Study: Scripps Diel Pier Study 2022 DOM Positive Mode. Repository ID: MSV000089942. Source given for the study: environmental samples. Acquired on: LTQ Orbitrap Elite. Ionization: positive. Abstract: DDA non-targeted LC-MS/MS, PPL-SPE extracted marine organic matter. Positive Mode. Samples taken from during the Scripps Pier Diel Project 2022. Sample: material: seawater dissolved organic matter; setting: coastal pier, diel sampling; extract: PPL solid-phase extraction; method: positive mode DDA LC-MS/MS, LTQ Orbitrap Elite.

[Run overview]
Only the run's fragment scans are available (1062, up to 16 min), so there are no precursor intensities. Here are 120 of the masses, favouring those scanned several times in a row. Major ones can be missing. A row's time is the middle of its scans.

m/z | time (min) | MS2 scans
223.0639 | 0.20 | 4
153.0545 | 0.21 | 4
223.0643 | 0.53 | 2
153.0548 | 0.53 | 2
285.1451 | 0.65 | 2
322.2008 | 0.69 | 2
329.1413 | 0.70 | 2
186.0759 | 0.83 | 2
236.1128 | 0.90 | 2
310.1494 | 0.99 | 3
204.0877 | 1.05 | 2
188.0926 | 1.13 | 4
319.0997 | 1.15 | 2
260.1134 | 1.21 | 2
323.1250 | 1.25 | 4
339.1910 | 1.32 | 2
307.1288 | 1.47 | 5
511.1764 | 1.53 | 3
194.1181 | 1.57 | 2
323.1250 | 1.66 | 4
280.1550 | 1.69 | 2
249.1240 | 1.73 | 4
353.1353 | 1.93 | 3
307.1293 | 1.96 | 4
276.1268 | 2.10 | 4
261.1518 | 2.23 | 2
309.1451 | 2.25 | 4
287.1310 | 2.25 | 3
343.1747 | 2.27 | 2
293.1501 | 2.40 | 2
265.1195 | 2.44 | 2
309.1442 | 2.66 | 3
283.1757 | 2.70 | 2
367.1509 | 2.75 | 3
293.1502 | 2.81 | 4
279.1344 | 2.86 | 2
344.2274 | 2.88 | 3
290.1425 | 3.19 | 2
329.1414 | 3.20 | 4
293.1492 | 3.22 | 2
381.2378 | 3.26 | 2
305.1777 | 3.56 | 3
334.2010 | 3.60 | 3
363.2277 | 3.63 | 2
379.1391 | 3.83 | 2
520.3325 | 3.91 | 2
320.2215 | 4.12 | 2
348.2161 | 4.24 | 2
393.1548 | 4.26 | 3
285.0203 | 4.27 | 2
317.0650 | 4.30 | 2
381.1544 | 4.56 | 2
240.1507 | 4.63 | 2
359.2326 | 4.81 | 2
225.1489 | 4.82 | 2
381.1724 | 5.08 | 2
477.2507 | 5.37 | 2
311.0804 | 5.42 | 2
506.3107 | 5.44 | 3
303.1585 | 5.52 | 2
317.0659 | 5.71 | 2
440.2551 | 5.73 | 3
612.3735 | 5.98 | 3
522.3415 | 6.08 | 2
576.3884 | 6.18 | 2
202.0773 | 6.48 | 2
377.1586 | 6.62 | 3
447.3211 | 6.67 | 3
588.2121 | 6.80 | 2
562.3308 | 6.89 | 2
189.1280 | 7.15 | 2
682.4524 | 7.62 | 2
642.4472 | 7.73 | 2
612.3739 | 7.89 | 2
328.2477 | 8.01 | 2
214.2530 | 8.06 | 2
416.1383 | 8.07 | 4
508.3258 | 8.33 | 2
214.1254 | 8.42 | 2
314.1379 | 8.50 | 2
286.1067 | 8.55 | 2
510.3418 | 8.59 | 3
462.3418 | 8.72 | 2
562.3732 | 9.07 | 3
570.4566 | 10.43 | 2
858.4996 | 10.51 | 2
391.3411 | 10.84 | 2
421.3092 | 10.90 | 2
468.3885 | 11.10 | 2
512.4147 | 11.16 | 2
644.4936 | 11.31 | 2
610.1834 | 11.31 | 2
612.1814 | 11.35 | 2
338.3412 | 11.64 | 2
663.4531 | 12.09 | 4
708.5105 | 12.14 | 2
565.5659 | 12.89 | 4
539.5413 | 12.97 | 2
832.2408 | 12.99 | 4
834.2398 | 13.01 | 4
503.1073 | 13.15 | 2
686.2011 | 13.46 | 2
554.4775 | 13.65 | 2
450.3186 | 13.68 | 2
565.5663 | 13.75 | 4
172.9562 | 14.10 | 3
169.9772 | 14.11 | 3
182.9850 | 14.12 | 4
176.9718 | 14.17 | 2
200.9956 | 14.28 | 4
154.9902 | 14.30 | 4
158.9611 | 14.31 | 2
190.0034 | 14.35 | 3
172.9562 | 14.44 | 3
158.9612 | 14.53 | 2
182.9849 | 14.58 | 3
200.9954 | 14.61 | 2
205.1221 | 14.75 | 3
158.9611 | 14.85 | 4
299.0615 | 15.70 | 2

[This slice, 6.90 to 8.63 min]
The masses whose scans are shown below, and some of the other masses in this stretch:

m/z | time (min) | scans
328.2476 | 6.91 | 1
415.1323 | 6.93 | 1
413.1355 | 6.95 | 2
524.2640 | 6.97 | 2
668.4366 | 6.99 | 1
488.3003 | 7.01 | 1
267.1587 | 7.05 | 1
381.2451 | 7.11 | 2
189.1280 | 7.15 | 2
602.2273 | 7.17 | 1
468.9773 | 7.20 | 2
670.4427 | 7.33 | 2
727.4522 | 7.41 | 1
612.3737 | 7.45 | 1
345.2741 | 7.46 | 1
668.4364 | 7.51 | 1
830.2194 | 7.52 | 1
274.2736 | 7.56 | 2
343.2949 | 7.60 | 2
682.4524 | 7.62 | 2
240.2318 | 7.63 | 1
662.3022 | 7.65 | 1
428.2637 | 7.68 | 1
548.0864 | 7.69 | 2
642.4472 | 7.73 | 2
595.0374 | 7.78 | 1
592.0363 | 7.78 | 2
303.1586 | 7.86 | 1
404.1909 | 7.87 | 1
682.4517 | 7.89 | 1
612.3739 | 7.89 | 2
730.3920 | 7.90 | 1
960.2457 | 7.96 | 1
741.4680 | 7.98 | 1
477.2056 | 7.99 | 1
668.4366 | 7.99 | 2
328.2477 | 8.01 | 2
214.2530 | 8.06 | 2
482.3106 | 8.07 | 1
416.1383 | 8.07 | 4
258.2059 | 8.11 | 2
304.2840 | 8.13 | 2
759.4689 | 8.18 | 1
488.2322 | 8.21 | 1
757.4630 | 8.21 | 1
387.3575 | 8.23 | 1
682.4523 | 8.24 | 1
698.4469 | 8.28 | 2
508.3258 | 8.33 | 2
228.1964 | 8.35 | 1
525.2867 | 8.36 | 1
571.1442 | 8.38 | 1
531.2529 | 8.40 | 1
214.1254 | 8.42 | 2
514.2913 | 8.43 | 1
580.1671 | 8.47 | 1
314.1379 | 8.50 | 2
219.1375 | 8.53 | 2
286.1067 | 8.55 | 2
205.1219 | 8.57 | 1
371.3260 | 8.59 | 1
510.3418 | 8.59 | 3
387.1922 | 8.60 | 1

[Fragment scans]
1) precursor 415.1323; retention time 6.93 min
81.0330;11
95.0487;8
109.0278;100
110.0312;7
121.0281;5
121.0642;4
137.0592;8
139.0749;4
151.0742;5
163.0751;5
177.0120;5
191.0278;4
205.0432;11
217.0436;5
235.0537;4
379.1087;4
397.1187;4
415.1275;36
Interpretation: Small ions: 137.0592 C8H9O2+, 109.0278 C6H5O2+, 95.0487 C6H7O+, 81.0330 C5H5O+. No formula scored well. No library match.

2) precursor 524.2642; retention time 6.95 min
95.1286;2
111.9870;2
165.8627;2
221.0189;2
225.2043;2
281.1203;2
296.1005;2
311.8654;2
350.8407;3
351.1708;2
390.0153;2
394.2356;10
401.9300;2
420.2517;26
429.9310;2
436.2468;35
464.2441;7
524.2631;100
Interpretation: Ion formula probably C30H38NO7+. This scan alone may not settle the call.
Peak assignments: 394.2356 C25H32NO3+ | 420.2517 C27H34NO3+ | 436.2468 C27H34NO4+ (loss of C3H4O3) | 524.2631 C30H38NO7+ precursor

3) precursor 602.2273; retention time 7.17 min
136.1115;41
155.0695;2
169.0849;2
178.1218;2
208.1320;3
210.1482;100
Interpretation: Ranked ion formulas (unconfirmed): C23H40NO17+ 0.84. Assuming C23H40NO17+: assigned product ions: 210.1482 C12H20NO2+, 136.1115 C9H14N+. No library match.

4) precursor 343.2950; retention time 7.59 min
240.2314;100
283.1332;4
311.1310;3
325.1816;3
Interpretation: Composition C19H39N2O3+; not identified further.
Peak assignments: 240.2314 C15H30NO+

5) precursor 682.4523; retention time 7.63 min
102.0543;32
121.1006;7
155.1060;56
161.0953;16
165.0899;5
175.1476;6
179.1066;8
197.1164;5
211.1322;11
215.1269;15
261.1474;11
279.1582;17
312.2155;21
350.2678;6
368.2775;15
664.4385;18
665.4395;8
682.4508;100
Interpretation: Ion formula probably C37H64NO10+.
Peak assignments: 102.0543 C4H8NO2+ | 121.1006 C9H13+ | 155.1060 C9H15O2+ | 161.0953 C11H13O+ | 165.0899 C10H13O2+ | 175.1476 C13H19+ | 179.1066 C11H15O2+ | 197.1164 C11H17O3+ | 211.1322 C12H19O3+ | 215.1269 C11H19O4+ | 261.1474 C16H21O3+ | 279.1582 C16H23O4+ | 312.2155 C17H30NO4+ | 350.2678 C21H36NO3+ | 368.2775 C21H38NO4+ | 664.4385 C37H62NO9+ (loss of H2O) | 682.4508 C37H64NO10+ precursor

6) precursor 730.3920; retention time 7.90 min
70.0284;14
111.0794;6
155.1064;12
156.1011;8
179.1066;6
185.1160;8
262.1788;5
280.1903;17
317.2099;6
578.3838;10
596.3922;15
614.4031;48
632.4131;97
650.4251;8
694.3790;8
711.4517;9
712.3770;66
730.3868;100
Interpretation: Losses from the precursor: H3PO4 to 632.4131. Small ions: 156.1011 C8H14NO2+, 155.1064 C9H15O2+, 70.0284 C3H4NO+. Ranked ion formulas (unconfirmed): C33H63N3NaO9P2+ 0.29. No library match.

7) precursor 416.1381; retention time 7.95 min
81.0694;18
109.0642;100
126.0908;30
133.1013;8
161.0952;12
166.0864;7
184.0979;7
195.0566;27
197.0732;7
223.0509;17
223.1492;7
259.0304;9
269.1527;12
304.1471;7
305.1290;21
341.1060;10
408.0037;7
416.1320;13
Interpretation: Ion formula probably C20H28Cl2NO4+.
Peak assignments: 81.0694 C6H9+ | 109.0642 C7H9O+ | 126.0908 C7H12NO+ | 133.1013 C10H13+ | 161.0952 C11H13O+ | 166.0864 C9H12NO2+ | 195.0566 C11H12ClO+ | 223.0509 C12H12ClO2+ | 269.1527 C18H21O2+ | 305.1290 C18H22ClO2+ | 341.1060 C18H23Cl2O2+ (loss of C2H5NO2)

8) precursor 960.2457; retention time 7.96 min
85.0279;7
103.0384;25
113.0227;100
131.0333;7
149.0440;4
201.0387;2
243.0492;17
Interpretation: Ion formula probably C36H50NO29+.
Peak assignments: 85.0279 C4H5O2+ | 103.0384 C4H7O3+ | 113.0227 C5H5O3+ | 131.0333 C5H7O4+ | 243.0492 C10H11O7+

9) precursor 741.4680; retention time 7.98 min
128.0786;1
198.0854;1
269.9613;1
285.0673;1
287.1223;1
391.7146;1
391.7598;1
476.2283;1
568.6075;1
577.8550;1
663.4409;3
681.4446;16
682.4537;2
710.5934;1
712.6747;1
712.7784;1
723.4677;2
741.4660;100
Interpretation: Ion formula probably C45H66NaO7+.
Peak assignments: 681.4446 C43H62NaO5+ (loss of C2H4O2) | 741.4660 C45H66NaO7+ precursor

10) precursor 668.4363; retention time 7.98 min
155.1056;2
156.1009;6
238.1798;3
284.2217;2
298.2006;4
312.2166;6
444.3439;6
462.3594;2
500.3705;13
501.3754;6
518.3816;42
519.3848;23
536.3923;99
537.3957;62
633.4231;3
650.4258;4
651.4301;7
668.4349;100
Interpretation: Ion formula probably C36H62NO10+. This scan alone may not settle the call.
Peak assignments: 156.1009 C8H14NO2+ | 312.2166 C17H30NO4+ | 444.3439 C28H46NO3+ | 500.3705 C31H50NO4+ | 518.3816 C31H52NO5+ | 536.3923 C31H54NO6+ | 537.3957 C28H57O9+ | 668.4349 C36H62NO10+ precursor

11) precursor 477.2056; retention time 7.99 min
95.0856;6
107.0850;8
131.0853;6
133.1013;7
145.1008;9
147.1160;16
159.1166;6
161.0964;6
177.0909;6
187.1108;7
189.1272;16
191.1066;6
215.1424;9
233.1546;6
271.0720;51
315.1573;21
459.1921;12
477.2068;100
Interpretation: Small ions: 159.1166 C12H15+, 147.1160 C11H15+, 145.1008 C11H13+, 131.0853 C10H11+, 107.0850 C8H11+, 95.0856 C7H11+. No formula scored well. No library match.

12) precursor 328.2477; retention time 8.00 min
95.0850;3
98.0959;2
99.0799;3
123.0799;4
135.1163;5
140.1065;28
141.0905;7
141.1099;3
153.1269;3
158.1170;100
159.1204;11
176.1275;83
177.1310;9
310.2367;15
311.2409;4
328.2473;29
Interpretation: Level 2: C18H33NO4 | [M+H]+ | CC(C)CC1NC(=O)CCCCCCCC(C)OC(=O)CC1O.
Peak assignments: 123.0799 C8H11O+ | 135.1163 C10H15+ | 140.1065 C8H14NO+ | 158.1170 C8H16NO2+ | 176.1275 C8H18NO3+ | 310.2367 C18H32NO3+ (loss of H2O) | 328.2473 C18H34NO4+ precursor

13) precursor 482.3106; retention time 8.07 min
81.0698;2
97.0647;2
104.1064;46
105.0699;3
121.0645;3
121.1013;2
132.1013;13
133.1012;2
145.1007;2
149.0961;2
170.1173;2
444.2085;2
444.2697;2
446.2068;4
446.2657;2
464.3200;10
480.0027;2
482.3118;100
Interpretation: Ion formula probably C26H44NO7+.
Peak assignments: 81.0698 C6H9+ | 97.0647 C6H9O+ | 104.1064 C5H14NO+ | 105.0699 C8H9+ | 121.0645 C8H9O+ | 121.1013 C9H13+ | 132.1013 C6H14NO2+ | 149.0961 C10H13O+ | 170.1173 C9H16NO2+ | 482.3118 C26H44NO7+ precursor

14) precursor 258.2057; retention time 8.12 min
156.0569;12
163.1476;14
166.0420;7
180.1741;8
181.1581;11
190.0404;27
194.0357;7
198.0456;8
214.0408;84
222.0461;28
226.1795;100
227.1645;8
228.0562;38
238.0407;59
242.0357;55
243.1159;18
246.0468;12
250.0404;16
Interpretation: Composition C14H28NO3+; not identified further. This scan alone may not settle the call.

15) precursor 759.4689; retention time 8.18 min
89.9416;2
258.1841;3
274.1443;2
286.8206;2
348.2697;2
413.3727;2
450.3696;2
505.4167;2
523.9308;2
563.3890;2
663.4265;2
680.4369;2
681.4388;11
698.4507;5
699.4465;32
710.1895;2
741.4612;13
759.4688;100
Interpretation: Ion formula probably C42H65N2O10+. The selected precursor is its M+2 isotope peak.

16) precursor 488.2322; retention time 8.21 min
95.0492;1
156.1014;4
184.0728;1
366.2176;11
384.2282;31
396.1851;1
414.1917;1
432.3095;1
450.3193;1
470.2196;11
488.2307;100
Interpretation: Losses from the precursor: H2O to 470.2196. Small ions: 156.1014 C8H14NO2+. Ranked ion formulas (unconfirmed): C25H40Cl2NO4+ 0.13. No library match.

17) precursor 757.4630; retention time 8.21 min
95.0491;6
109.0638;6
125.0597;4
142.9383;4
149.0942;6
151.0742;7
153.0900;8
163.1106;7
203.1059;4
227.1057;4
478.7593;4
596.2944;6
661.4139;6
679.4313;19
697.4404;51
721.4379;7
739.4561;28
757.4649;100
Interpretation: Losses from the precursor: 2 H2O to 721.4379, C2H4O2 to 697.4404. Small ions: 163.1106 C11H15O+, 95.0491 C6H7O+. No formula scored well. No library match.

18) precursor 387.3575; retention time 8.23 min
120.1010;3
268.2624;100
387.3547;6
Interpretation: [M]+ of C22H47N2O3; probably CCCCCCCCCCCCCC(=O)NCCC[N+](C)(C)CC(O)CO or a near isomer.
Peak assignments: 268.2624 C17H34NO+ | 387.3547 C22H47N2O3+ precursor

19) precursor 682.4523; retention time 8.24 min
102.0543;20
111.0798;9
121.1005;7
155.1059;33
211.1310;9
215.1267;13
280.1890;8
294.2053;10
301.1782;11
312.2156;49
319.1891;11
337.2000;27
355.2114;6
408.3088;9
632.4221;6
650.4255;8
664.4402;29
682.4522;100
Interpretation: Losses from the precursor: H2O to 664.4402, CH4O to 650.4255. Small ions: 155.1059 C9H15O2+, 121.1005 C9H13+, 111.0798 C7H11O+, 102.0543 C4H8NO2+. No formula scored well. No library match.

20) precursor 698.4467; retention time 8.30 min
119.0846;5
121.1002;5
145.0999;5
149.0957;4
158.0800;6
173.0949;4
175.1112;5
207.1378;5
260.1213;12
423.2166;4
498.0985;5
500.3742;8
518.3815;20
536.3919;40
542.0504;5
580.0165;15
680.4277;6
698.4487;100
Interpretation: Losses from the precursor: C6H10O5 to 536.3919, C6H12O6 to 518.3815. Small ions: 158.0800 C7H12NO3+, 149.0957 C10H13O+, 145.0999 C11H13+, 121.1002 C9H13+, 119.0846 C9H11+. No formula scored well. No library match.

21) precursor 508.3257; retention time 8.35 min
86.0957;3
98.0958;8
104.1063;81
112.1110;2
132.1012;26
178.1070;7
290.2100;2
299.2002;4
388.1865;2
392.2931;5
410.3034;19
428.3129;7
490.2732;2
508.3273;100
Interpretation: [M+H]+ of C28H45NO7; a weak lead is CCC=CCC=CCC=CCC=CCC=CCC(=O)OCC(O)COC(OCC[N+](C)(C)C)C(=O)[O-] or something close to it. This scan alone may not settle the call.
Peak assignments: 98.0958 C6H12N+ | 104.1063 C5H14NO+ | 132.1012 C6H14NO2+ | 178.1070 C7H16NO4+ | 299.2002 C20H27O2+ | 392.2931 C27H38NO+ | 410.3034 C27H40NO2+ | 428.3129 C27H42NO3+ (loss of CH4O4) | 508.3273 C28H46NO7+ precursor

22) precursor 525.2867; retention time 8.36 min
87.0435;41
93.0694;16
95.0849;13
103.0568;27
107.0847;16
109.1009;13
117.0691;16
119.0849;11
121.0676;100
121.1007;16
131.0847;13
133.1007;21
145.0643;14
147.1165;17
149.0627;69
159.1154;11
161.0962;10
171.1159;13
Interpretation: Ranked ion formulas (unconfirmed): C28H45O7S+ 0.73. If right, neutral C28H44O7S, [M+H]+. Assuming C28H45O7S+: fragments: 171.1159 C13H15+, 161.0962 C11H13O+, 159.1154 C12H15+, 149.0627 C6H13O2S+, 147.1165 C11H15+, 145.0643 C10H9O+, 133.1007 C10H13+, 131.0847 C10H11+, 121.1007 C9H13+, 121.0676 C5H13OS+, 119.0849 C9H11+, 117.0691 C9H9+, 109.1009 C8H13+, 107.0847 C8H11+, 103.0568 C5H11S+, 95.0849 C7H11+, 93.0694 C7H9+, 87.0435 C4H7O2+. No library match.

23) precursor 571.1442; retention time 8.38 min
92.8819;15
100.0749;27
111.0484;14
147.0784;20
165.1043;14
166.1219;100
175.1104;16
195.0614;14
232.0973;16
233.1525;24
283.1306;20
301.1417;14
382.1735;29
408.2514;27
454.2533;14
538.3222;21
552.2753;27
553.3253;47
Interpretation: Small ions: 166.1219 C10H16NO+, 100.0749 C5H10NO+. No formula scored well. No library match.

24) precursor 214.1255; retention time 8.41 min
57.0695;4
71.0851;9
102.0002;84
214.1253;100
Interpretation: C11H19NOS, seen as [M+H]+; assigned to Octhilinone, CCCCCCCCn1sccc1=O.
Peak assignments: 57.0695 C4H9+ | 71.0851 C5H11+ | 102.0002 C3H4NOS+ | 214.1253 C11H20NOS+ precursor
Ranked candidates for C11H19NOS [M+H]+: Octhilinone, CCCCCCCCn1sccc1=O (97%) | none of these (3%)

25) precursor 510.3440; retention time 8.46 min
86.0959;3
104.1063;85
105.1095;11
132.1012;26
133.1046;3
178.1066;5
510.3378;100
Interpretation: [M+H]+ of C28H47NO7; probably LDGCC 18:4, CCC=CCC=CCC=CCC=CCCCCC(=O)OCC(O)COC(OCC[N+](C)(C)C)C(=O)[O-] or a near isomer.
Peak assignments: 104.1063 C5H14NO+ | 132.1012 C6H14NO2+ | 178.1066 C7H16NO4+ | 510.3378 C28H48NO7+ precursor

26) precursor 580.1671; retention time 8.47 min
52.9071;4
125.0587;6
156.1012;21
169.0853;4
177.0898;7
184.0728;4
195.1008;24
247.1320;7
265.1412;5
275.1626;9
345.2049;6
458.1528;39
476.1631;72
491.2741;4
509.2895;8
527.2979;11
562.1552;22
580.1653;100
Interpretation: Losses from the precursor: H2O to 562.1552. Small ions: 169.0853 C9H13O3+, 156.1012 C8H14NO2+, 125.0587 C7H9O2+. No formula scored well. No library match.

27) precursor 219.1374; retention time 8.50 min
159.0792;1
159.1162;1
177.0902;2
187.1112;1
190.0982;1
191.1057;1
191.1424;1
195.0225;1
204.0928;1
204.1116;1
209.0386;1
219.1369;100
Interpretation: Composition C14H19O2+; not identified further.
Peak assignments: 159.0792 C11H11O+ (loss of C3H8O) | 159.1162 C12H15+ (loss of C2H4O2) | 177.0902 C11H13O2+ (loss of C3H6) | 187.1112 C13H15O+ (loss of CH4O) | 190.0982 C12H14O2+• | 191.1057 C12H15O2+ (loss of C2H4) | 191.1424 C13H19O+ (loss of CO) | 219.1369 C14H19O2+ precursor

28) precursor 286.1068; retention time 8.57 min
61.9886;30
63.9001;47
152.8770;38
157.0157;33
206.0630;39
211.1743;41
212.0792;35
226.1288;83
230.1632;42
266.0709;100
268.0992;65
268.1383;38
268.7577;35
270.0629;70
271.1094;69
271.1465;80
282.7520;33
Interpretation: Ion formula probably C16H16NO4+.

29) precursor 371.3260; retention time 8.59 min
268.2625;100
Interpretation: Composition C21H43N2O3+; not identified further. This scan alone may not settle the call.
Peak assignments: 268.2625 C17H34NO+

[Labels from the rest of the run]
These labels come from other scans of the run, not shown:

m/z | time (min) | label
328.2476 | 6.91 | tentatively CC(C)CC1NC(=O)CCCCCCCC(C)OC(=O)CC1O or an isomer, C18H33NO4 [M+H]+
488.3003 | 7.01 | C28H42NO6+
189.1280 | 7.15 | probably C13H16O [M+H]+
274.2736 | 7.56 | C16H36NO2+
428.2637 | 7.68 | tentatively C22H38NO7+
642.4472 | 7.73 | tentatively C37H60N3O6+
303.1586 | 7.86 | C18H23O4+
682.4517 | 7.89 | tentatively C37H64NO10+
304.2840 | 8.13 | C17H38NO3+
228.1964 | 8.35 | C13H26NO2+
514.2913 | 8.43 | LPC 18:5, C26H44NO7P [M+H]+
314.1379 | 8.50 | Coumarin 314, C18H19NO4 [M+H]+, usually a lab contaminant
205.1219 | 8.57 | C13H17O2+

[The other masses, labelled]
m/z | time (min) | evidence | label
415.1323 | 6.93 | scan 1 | unassigned
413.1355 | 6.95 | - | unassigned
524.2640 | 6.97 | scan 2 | tentatively C30H38NO7+
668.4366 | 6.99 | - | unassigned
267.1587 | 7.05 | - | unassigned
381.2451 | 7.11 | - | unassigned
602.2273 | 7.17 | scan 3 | unassigned
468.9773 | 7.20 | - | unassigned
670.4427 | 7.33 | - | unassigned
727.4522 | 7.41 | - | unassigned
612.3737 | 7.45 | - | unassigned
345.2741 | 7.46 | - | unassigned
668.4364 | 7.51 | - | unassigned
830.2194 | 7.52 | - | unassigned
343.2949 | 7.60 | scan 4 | C19H39N2O3+
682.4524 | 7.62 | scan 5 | tentatively C37H64NO10+
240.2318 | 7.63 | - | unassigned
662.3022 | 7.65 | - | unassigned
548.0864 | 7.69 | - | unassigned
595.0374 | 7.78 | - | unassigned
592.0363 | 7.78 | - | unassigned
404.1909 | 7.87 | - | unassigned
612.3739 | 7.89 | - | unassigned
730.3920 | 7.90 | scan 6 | unassigned
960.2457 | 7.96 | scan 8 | tentatively C36H50NO29+
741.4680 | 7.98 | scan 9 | tentatively C45H66NaO7+
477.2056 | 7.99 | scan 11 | unassigned
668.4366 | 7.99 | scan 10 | tentatively C36H62NO10+
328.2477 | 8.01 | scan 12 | putatively CC(C)CC1NC(=O)CCCCCCCC(C)OC(=O)CC1O, C18H33NO4 [M+H]+
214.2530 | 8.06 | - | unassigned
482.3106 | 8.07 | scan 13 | tentatively C26H44NO7+
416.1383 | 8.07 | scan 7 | tentatively C20H28Cl2NO4+
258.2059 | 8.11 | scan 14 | probably C14H28NO3+
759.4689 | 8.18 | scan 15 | perhaps an isotope peak of C42H65N2O10+
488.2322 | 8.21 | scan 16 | unassigned
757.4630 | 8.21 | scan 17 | unassigned
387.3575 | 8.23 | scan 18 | likely CCCCCCCCCCCCCC(=O)NCCC[N+](C)(C)CC(O)CO or an isomer, C22H47N2O3 [M]+, usually a lab contaminant
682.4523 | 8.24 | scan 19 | unassigned
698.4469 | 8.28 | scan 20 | unassigned
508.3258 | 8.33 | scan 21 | tentatively CCC=CCC=CCC=CCC=CCC=CCC(=O)OCC(O)COC(OCC[N+](C)(C)C)C(=O)[O-] or an isomer, C28H45NO7 [M+H]+
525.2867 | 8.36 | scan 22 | unassigned
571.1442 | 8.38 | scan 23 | unassigned
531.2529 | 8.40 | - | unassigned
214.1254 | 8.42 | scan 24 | Octhilinone, C11H19NOS [M+H]+, usually a lab contaminant
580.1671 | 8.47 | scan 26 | unassigned
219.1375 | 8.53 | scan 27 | C14H19O2+
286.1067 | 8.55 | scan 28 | tentatively C16H16NO4+
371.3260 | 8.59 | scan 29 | probably C21H43N2O3+
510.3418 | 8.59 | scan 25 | likely LDGCC 18:4 or an isomer, C28H47NO7 [M+H]+
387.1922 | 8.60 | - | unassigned